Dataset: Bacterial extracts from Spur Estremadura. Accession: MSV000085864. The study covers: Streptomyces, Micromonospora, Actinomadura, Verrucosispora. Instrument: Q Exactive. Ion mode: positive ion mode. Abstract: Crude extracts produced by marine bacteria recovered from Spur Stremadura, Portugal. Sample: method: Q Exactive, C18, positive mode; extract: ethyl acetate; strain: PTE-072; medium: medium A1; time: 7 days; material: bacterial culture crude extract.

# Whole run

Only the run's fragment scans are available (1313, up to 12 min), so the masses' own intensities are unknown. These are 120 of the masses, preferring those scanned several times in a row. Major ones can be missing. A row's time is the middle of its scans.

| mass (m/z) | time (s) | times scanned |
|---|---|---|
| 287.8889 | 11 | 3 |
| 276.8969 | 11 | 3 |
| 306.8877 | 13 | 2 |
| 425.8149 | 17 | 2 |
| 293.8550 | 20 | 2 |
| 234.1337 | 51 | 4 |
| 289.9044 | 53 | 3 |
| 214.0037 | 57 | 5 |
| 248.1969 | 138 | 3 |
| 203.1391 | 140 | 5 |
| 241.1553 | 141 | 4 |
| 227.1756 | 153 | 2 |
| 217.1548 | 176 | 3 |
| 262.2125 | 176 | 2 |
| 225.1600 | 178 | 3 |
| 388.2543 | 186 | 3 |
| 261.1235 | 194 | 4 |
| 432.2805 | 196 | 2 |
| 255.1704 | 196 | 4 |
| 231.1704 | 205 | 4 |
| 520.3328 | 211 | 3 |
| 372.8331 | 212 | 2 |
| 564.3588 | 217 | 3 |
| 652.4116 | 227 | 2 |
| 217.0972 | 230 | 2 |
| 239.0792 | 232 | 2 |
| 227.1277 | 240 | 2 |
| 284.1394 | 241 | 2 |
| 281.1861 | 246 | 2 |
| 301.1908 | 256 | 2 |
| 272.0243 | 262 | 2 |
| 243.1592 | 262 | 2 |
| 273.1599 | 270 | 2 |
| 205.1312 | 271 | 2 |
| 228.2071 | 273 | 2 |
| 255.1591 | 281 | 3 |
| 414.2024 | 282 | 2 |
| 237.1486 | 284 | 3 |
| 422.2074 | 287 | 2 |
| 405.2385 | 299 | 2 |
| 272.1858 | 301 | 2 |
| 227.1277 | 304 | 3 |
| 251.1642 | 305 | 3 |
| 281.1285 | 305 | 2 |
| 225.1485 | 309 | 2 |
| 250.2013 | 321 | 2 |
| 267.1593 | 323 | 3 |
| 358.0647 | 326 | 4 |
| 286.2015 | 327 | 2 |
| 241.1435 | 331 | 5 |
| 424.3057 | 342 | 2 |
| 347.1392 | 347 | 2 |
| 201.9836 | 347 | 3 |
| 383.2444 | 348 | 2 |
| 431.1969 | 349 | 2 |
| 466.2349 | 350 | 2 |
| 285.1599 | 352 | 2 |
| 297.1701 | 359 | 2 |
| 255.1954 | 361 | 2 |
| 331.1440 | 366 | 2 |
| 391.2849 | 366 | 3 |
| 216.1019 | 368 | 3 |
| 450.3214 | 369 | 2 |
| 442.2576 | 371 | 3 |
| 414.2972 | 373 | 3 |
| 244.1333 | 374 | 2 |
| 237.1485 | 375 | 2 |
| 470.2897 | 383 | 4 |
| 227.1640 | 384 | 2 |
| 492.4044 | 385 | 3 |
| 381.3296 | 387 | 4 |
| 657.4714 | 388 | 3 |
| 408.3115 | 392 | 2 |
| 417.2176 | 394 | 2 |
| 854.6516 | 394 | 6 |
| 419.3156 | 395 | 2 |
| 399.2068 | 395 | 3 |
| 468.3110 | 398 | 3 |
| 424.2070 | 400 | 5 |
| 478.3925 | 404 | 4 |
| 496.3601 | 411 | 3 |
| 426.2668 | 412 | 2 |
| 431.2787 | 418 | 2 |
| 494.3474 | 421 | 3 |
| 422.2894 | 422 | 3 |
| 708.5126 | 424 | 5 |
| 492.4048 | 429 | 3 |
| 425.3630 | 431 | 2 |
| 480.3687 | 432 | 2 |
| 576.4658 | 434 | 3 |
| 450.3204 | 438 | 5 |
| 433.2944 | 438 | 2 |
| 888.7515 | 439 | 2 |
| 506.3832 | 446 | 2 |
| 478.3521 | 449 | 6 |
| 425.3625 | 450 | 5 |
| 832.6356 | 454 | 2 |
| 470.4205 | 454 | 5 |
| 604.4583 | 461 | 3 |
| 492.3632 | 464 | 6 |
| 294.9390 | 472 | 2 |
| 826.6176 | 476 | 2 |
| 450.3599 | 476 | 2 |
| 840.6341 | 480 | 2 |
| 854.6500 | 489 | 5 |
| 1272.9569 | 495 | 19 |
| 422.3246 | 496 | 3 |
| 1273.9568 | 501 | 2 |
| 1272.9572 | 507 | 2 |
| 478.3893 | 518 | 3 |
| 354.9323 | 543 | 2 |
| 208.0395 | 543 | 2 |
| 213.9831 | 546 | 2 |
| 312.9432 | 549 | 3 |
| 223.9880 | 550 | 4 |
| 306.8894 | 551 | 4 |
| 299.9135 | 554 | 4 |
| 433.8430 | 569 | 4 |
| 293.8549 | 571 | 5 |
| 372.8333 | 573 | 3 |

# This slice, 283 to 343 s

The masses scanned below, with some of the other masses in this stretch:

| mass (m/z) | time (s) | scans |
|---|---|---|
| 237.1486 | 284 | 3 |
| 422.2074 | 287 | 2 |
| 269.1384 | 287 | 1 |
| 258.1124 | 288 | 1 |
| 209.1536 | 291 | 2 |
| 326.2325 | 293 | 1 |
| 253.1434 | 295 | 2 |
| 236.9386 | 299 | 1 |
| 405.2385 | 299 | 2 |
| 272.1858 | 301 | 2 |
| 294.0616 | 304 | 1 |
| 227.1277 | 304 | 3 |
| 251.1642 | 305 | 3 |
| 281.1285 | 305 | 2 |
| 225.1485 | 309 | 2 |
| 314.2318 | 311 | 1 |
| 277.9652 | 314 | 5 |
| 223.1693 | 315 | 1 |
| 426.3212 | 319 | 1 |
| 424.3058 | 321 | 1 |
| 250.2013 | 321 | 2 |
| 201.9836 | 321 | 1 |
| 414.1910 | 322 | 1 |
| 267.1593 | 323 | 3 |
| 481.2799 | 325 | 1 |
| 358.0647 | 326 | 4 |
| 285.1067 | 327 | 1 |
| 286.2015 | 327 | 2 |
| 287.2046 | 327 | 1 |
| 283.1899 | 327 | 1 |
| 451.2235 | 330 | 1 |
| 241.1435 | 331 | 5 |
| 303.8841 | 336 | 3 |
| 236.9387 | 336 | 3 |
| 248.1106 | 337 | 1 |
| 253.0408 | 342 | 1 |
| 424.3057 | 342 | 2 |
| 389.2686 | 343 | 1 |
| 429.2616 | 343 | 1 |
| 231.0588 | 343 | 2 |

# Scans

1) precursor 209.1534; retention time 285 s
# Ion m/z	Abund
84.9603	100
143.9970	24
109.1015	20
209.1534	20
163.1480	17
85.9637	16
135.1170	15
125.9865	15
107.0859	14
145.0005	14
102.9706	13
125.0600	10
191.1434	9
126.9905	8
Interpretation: The ion is C13H21O2+. A better scan would help confirm this. Much of the strong signal is not assigned to this ion.

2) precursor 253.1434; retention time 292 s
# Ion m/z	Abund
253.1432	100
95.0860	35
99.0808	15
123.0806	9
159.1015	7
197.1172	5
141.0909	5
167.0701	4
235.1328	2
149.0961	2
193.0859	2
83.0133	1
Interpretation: The ion is C14H21O4+. Confidence 1.00.
Assigned peaks: 253.1432 = C14H21O4+ precursor | 235.1328 = C14H19O3+ (loss of H2O) | 197.1172 = C11H17O3+ (loss of C3H4O) | 193.0859 = C11H13O3+ (loss of C3H8O) | 167.0701 = C9H11O3+ (loss of C5H10O) | 159.1015 = C8H15O3+ (loss of C6H6O) | 149.0961 = C10H13O+ (loss of C4H8O3) | 141.0909 = C8H13O2+ (loss of C6H8O2) | 123.0806 = C8H11O+ (loss of C6H10O3) | 99.0808 = C6H11O+ (loss of C8H10O3) | 95.0860 = C7H11+ (loss of C7H10O4) | 83.0133 = C4H3O2+ (loss of C10H18O2)

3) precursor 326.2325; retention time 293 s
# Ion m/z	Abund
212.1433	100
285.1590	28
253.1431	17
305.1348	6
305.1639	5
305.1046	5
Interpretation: The ion is C18H32NO4+. Confidence 0.99.
Assigned peaks: 253.1431 = C14H21O4+ (loss of C4H11N) | 212.1433 = C15H18N+
Possible structures for C18H31NO4 [M+H]+ (probability): Bisoprolol, CC(C)NCC(O)COc1ccc(COCCOC(C)C)cc1 0.21 | other 0.79

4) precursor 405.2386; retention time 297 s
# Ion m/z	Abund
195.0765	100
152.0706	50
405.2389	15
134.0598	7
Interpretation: Tentative composition C22H33N2O5+. Confidence 0.53.
Assigned peaks: 405.2389 = C22H33N2O5+ precursor | 195.0765 = C9H11N2O3+ | 152.0706 = C8H10NO2+ | 134.0598 = C8H8NO+

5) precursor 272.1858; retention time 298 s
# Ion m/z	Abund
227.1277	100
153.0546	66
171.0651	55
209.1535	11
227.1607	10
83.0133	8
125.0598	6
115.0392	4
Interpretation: Tentative composition C14H26NO4+. The call may need more than this one scan. Confidence 0.54.
Assigned peaks: 227.1277 = C12H19O4+ (loss of C2H7N) | 209.1535 = C13H21O2+ (loss of CH5NO2) | 171.0651 = C8H11O4+ (loss of C6H15N) | 125.0598 = C7H9O2+ (loss of C7H17NO2) | 115.0392 = C5H7O3+ (loss of C9H19NO) | 83.0133 = C4H3O2+ (loss of C10H23NO2)

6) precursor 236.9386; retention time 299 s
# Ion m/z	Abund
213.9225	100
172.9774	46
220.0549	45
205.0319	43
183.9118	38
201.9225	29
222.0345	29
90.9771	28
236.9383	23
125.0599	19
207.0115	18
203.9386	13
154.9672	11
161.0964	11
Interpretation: Reads as inorganic or metal-containing ion. A better scan would help confirm this. Confidence 0.78.

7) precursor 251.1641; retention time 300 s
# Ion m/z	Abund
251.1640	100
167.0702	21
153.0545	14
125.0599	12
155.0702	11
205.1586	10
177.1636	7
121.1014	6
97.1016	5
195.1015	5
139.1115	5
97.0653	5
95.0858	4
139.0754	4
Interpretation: The ion is C15H23O3+. Confidence 1.00. Class: Pyrans.
Assigned peaks: 251.1640 = C15H23O3+ precursor | 205.1586 = C14H21O+ (loss of CH2O2) | 195.1015 = C11H15O3+ (loss of C4H8) | 177.1636 = C13H21+ (loss of C2H2O3) | 167.0702 = C9H11O3+ (loss of C6H12) | 155.0702 = C8H11O3+ (loss of C7H12) | 153.0545 = C8H9O3+ (loss of C7H14) | 139.1115 = C9H15O+ (loss of C6H8O2) | 139.0754 = C8H11O2+ (loss of C7H12O) | 125.0599 = C7H9O2+ (loss of C8H14O) | 121.1014 = C9H13+ (loss of C6H10O3) | 97.1016 = C7H13+ (loss of C8H10O3) | 97.0653 = C6H9O+ (loss of C9H14O2) | 95.0858 = C7H11+ (loss of C8H12O3)

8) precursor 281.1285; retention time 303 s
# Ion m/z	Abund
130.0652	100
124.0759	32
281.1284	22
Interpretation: Likely N-(4-hydroxyphenyl)-2-(1H-indol-3-yl)-N-methylacetamide, CN(C(=O)Cc1c[nH]c2ccccc12)c1ccc(O)cc1 (C17H16N2O2, [M+H]+). Confidence 0.77. Class: Indoles and derivatives.
Assigned peaks: 281.1284 = C17H17N2O2+ precursor | 130.0652 = C9H8N+ indolylmethyl (quinolinium) | 124.0759 = C7H10NO+ (loss of C10H7NO)
Possible structures for C17H16N2O2 [M+H]+ (probability): N-(4-hydroxyphenyl)-2-(1H-indol-3-yl)-N-methylacetamide, CN(C(=O)Cc1c[nH]c2ccccc12)c1ccc(O)cc1 0.77 | other 0.23

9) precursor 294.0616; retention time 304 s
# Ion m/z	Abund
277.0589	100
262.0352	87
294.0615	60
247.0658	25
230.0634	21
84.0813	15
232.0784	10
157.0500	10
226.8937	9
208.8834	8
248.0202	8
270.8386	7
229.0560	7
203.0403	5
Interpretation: Ion C14H16NO2S2+, likely [M+H]+ of C14H15NO2S2; structure open. Confidence 0.86.
Assigned peaks: 294.0615 = C14H16NO2S2+ precursor | 277.0589 = C14H15NOS2+• | 262.0352 = C13H12NOS2+ (loss of CH4O) | 248.0202 = C12H10NOS2+ (loss of C2H6O) | 247.0658 = C13H13NO2S+• | 230.0634 = C13H12NOS+ (loss of CH4OS) | 84.0813 = C5H10N+

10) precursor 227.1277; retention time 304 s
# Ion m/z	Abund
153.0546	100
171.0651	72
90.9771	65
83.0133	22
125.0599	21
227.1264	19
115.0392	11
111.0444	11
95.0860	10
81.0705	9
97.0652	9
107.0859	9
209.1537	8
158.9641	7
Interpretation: Ion C12H19O4+, likely [M+H]+ of C12H18O4; structure open. Confidence 0.94.
Assigned peaks: 227.1264 = C12H19O4+ precursor | 171.0651 = C8H11O4+ (loss of C4H8) | 153.0546 = C8H9O3+ (loss of C4H10O) | 125.0599 = C7H9O2+ (loss of C5H10O2) | 115.0392 = C5H7O3+ (loss of C7H12O) | 111.0444 = C6H7O2+ (loss of C6H12O2) | 107.0859 = C8H11+ (loss of C4H8O4) | 97.0652 = C6H9O+ (loss of C6H10O3) | 95.0860 = C7H11+ (loss of C5H8O4) | 83.0133 = C4H3O2+ (loss of C8H16O2) | 81.0705 = C6H9+ (loss of C6H10O4)

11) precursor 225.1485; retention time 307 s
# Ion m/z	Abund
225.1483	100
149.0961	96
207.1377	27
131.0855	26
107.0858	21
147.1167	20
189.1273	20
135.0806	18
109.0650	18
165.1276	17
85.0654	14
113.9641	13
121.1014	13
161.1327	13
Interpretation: The ion is C13H21O3+. Confidence 1.00.
Assigned peaks: 225.1483 = C13H21O3+ precursor | 207.1377 = C13H19O2+ (loss of H2O) | 189.1273 = C13H17O+ (loss of 2 H2O) | 165.1276 = C11H17O+ (loss of C2H4O2) | 161.1327 = C12H17+ (loss of CH2O2 + H2O) | 149.0961 = C10H13O+ (loss of C3H8O2) | 147.1167 = C11H15+ (loss of C2H6O3) | 135.0806 = C9H11O+ (loss of C4H10O2) | 131.0855 = C10H11+ | 121.1014 = C9H13+ (loss of C4H8O3) | 109.0650 = C7H9O+ (loss of C6H12O2) | 107.0858 = C8H11+ (loss of C5H10O3) | 85.0654 = C5H9O+ (loss of C8H12O2)

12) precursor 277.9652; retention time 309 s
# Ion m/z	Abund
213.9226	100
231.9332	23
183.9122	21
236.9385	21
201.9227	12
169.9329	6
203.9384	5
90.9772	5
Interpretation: Reads as inorganic or metal-containing ion. Confidence 0.80.

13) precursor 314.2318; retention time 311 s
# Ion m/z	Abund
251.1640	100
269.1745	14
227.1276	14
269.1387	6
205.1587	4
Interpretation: Tentative composition C17H32NO4+. Confidence 0.73.
Assigned peaks: 269.1745 = C15H25O4+ (loss of C2H7N) | 251.1640 = C15H23O3+ | 227.1276 = C12H19O4+ (loss of C5H13N) | 205.1587 = C14H21O+

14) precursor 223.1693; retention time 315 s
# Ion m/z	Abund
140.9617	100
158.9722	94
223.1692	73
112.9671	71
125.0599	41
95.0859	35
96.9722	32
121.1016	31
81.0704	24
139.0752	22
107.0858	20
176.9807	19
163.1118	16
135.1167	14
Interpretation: The ion is C14H23O2+. Much of the strong signal is not assigned to this ion.

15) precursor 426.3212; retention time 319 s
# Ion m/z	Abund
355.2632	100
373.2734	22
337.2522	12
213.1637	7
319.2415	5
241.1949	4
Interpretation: Level 2: cholic acid | C24H40O5 | [M+NH4]+ | CC(CCC(=O)O)C1CCC2C3C(O)CC4CC(O)CCC4(C)C3CC(O)C12C Isomers are not excluded. Belongs to Steroids and steroid derivatives.
Assigned peaks: 373.2734 = C24H37O3+ (loss of 2 H2O + NH3) | 355.2632 = C24H35O2+ | 337.2522 = C24H33O+ | 213.1637 = C16H21+

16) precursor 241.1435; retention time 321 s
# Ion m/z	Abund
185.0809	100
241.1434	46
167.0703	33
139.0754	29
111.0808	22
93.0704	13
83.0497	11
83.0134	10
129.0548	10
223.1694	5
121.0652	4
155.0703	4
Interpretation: Ion C13H21O4+, likely [M+H]+ of C13H20O4; structure open. Confidence 0.96.
Assigned peaks: 241.1434 = C13H21O4+ precursor | 185.0809 = C9H13O4+ (loss of C4H8) | 167.0703 = C9H11O3+ (loss of C4H10O) | 155.0703 = C8H11O3+ (loss of C5H10O) | 139.0754 = C8H11O2+ (loss of C5H10O2) | 129.0548 = C6H9O3+ (loss of C7H12O) | 121.0652 = C8H9O+ (loss of C5H12O3) | 111.0808 = C7H11O+ (loss of C6H10O3) | 93.0704 = C7H9+ (loss of C6H12O4) | 83.0497 = C5H7O+ (loss of C8H14O3) | 83.0134 = C4H3O2+ (loss of C9H18O2)

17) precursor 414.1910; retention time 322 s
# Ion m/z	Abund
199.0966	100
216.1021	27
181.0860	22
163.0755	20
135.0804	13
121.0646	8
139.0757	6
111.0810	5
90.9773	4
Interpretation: Tentative composition C23H28NO6+. Confidence 0.65.
Assigned peaks: 216.1021 = C13H14NO2+ (loss of C10H14O4) | 199.0966 = C10H15O4+ | 181.0860 = C10H13O3+ | 163.0755 = C10H11O2+ | 139.0757 = C8H11O2+ | 135.0804 = C9H11O+ | 121.0646 = C8H9O+ | 111.0810 = C7H11O+

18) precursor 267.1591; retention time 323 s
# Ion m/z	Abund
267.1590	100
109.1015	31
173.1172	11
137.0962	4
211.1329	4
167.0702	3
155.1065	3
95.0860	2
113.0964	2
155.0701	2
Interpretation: The ion is C15H23O4+. Confidence 1.00.
Assigned peaks: 267.1590 = C15H23O4+ precursor | 211.1329 = C12H19O3+ (loss of C3H4O) | 173.1172 = C9H17O3+ (loss of C6H6O) | 167.0702 = C9H11O3+ (loss of C6H12O) | 155.1065 = C9H15O2+ (loss of C6H8O2) | 155.0701 = C8H11O3+ (loss of C7H12O) | 137.0962 = C9H13O+ (loss of C6H10O3) | 113.0964 = C7H13O+ (loss of C8H10O3) | 109.1015 = C8H13+ (loss of C7H10O4) | 95.0860 = C7H11+ (loss of C8H12O4)

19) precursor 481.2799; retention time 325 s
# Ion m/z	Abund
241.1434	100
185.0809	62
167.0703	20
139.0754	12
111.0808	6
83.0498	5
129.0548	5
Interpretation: The ion is C26H41O8+. Confidence 0.98.
Assigned peaks: 241.1434 = C13H21O4+ | 185.0809 = C9H13O4+ | 167.0703 = C9H11O3+ | 139.0754 = C8H11O2+ | 129.0548 = C6H9O3+ | 111.0808 = C7H11O+ | 83.0498 = C5H7O+

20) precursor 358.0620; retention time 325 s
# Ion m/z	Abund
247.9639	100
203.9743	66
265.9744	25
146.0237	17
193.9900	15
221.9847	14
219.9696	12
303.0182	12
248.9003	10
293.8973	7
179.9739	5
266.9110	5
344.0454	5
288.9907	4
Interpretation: Reads as inorganic or metal-containing ion. Confidence 0.80.

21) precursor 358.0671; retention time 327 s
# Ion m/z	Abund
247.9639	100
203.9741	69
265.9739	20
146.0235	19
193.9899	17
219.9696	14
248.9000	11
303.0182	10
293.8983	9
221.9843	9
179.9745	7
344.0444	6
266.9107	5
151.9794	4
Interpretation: Reads as inorganic or metal-containing ion. Confidence 0.80.

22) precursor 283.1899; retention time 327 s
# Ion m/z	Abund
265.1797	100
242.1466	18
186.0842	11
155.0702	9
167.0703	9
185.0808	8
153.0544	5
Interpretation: Ion C16H27O4+, likely [M+H]+ of C16H26O4; structure open. Confidence 0.99.
Assigned peaks: 265.1797 = C16H25O3+ (loss of H2O) | 185.0808 = C9H13O4+ (loss of C7H14) | 167.0703 = C9H11O3+ (loss of C7H16O) | 155.0702 = C8H11O3+ (loss of C8H16O) | 153.0544 = C8H9O3+ (loss of C8H18O)

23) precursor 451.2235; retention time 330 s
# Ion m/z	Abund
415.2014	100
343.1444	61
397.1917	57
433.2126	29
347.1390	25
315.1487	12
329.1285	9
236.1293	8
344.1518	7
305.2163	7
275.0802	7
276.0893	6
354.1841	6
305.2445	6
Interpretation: Tentative composition C26H31N2O5+. Confidence 0.80.
Assigned peaks: 433.2126 = C26H29N2O4+ (loss of H2O) | 415.2014 = C26H27N2O3+ (loss of 2 H2O) | 397.1917 = C26H25N2O2+ (loss of 3 H2O) | 347.1390 = C21H19N2O3+ (loss of C5H12O2) | 344.1518 = C19H22NO5+ (loss of C7H9N) | 315.1487 = C21H19N2O+ (loss of C5H12O4) | 236.1293 = C13H18NO3+

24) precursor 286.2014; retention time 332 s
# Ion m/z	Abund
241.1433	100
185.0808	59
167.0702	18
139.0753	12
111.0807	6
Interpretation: The ion is C15H28NO4+. Confidence 1.00.
Assigned peaks: 241.1433 = C13H21O4+ (loss of C2H7N) | 185.0808 = C9H13O4+ (loss of C6H15N) | 139.0753 = C8H11O2+ (loss of C7H17NO2) | 111.0807 = C7H11O+ (loss of C8H17NO3)

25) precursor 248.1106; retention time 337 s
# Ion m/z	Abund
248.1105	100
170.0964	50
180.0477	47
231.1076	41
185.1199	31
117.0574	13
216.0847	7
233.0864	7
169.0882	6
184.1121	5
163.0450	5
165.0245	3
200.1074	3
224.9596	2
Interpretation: The ion is C14H18NOS+. Confidence 0.96. Class: Indoles and derivatives.
Assigned peaks: 248.1105 = C14H18NOS+ precursor | 233.0864 = C13H15NOS+• | 231.1076 = C14H17NS+• | 216.0847 = C13H14NS+ (loss of CH4O) | 200.1074 = C13H14NO+ (loss of CH4S) | 185.1199 = C13H15N+• | 184.1121 = C13H14N+ (loss of CH4OS) | 180.0477 = C9H10NOS+ (loss of C5H8) | 170.0964 = C12H12N+ (loss of C2H6OS) | 169.0882 = C12H11N+• | 117.0574 = C8H7N+•

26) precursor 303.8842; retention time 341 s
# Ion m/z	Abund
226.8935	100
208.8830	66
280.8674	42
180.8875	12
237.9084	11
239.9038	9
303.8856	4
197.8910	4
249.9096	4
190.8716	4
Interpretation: Reads as inorganic or metal-containing ion. Confidence 0.80.

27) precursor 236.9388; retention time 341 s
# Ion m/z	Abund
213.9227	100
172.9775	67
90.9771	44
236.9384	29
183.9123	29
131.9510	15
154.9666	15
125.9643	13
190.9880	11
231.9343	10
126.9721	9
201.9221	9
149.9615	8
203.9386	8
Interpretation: Reads as inorganic or metal-containing ion. Confidence 0.80.

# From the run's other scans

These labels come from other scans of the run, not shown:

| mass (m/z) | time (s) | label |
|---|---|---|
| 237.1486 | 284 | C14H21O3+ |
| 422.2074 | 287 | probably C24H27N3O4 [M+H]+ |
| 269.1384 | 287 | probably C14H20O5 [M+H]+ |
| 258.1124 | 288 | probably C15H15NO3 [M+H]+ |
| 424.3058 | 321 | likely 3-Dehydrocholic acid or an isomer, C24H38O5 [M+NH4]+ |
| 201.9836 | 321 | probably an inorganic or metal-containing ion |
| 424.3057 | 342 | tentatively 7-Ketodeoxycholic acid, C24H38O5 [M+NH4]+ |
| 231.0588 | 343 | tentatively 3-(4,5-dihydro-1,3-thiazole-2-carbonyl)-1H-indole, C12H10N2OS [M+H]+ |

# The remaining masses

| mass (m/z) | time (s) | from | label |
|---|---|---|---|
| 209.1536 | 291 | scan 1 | probably C13H21O2+ (the spectrum may be mixed) |
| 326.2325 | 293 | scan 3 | C18H32NO4+ |
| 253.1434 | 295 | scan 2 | C14H21O4+ |
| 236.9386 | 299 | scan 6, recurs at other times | probably an inorganic or metal-containing ion (perhaps background, or a peak's tail) |
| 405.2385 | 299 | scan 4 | tentatively C22H33N2O5+ |
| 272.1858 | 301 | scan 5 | tentatively C14H26NO4+ |
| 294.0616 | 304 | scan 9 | probably C14H15NO2S2 [M+H]+ |
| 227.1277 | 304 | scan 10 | probably C12H18O4 [M+H]+ |
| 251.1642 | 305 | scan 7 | C15H23O3+ |
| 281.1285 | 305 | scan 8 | likely N-(4-hydroxyphenyl)-2-(1H-indol-3-yl)-N-methylacetamide, C17H16N2O2 [M+H]+ |
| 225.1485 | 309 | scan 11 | C13H21O3+ |
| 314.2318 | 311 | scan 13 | tentatively C17H32NO4+ |
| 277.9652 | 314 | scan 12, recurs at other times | probably an inorganic or metal-containing ion (perhaps background, or a peak's tail) |
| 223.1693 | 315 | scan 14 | probably C14H23O2+ (the spectrum may be mixed) |
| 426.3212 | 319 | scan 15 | putatively cholic acid, C24H40O5 [M+NH4]+ |
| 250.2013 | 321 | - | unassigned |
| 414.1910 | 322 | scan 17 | tentatively C23H28NO6+ |
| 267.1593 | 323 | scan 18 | C15H23O4+ |
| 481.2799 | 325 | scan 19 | C26H41O8+ |
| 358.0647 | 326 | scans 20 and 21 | probably an inorganic or metal-containing ion |
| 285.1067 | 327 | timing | probably [M+2Na-H]+ of the molecule that gives 241.1435 (C13H20O4) |
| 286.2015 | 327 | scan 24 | C15H28NO4+ |
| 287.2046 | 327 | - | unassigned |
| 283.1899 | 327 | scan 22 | probably C16H26O4 [M+H]+ |
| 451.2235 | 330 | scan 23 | tentatively C26H31N2O5+ |
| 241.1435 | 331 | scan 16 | probably C13H20O4 [M+H]+ |
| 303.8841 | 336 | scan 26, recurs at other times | probably an inorganic or metal-containing ion (perhaps background, or a peak's tail) |
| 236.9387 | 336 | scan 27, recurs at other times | probably an inorganic or metal-containing ion (perhaps background, or a peak's tail) |
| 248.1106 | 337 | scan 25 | C14H18NOS+ |
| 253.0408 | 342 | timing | probably [M+Na]+ of the molecule that gives 231.0588 (C12H10N2OS) |
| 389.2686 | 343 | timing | probably [M+H-H2O]+ of the molecule that gives 424.3057 (tentatively 7-Ketodeoxycholic acid) |
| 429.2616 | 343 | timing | probably [M+Na]+ of the molecule that gives 424.3057 (tentatively 7-Ketodeoxycholic acid) |

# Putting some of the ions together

- At 331 s, 2 masses probably come from one molecule, C13H20O4: 241.1435 [M+H]+ and 285.1067 [M+2Na-H]+.
- At 342 s, 3 masses probably come from one molecule, tentatively 7-Ketodeoxycholic acid (C24H38O5): 424.3057 [M+NH4]+, 429.2616 [M+Na]+ and 389.2686 [M+H-H2O]+.
- At 343 s, 2 masses probably come from one molecule, tentatively 3-(4,5-dihydro-1,3-thiazole-2-carbonyl)-1H-indole (C12H10N2OS): 231.0588 [M+H]+ and 253.0408 [M+Na]+.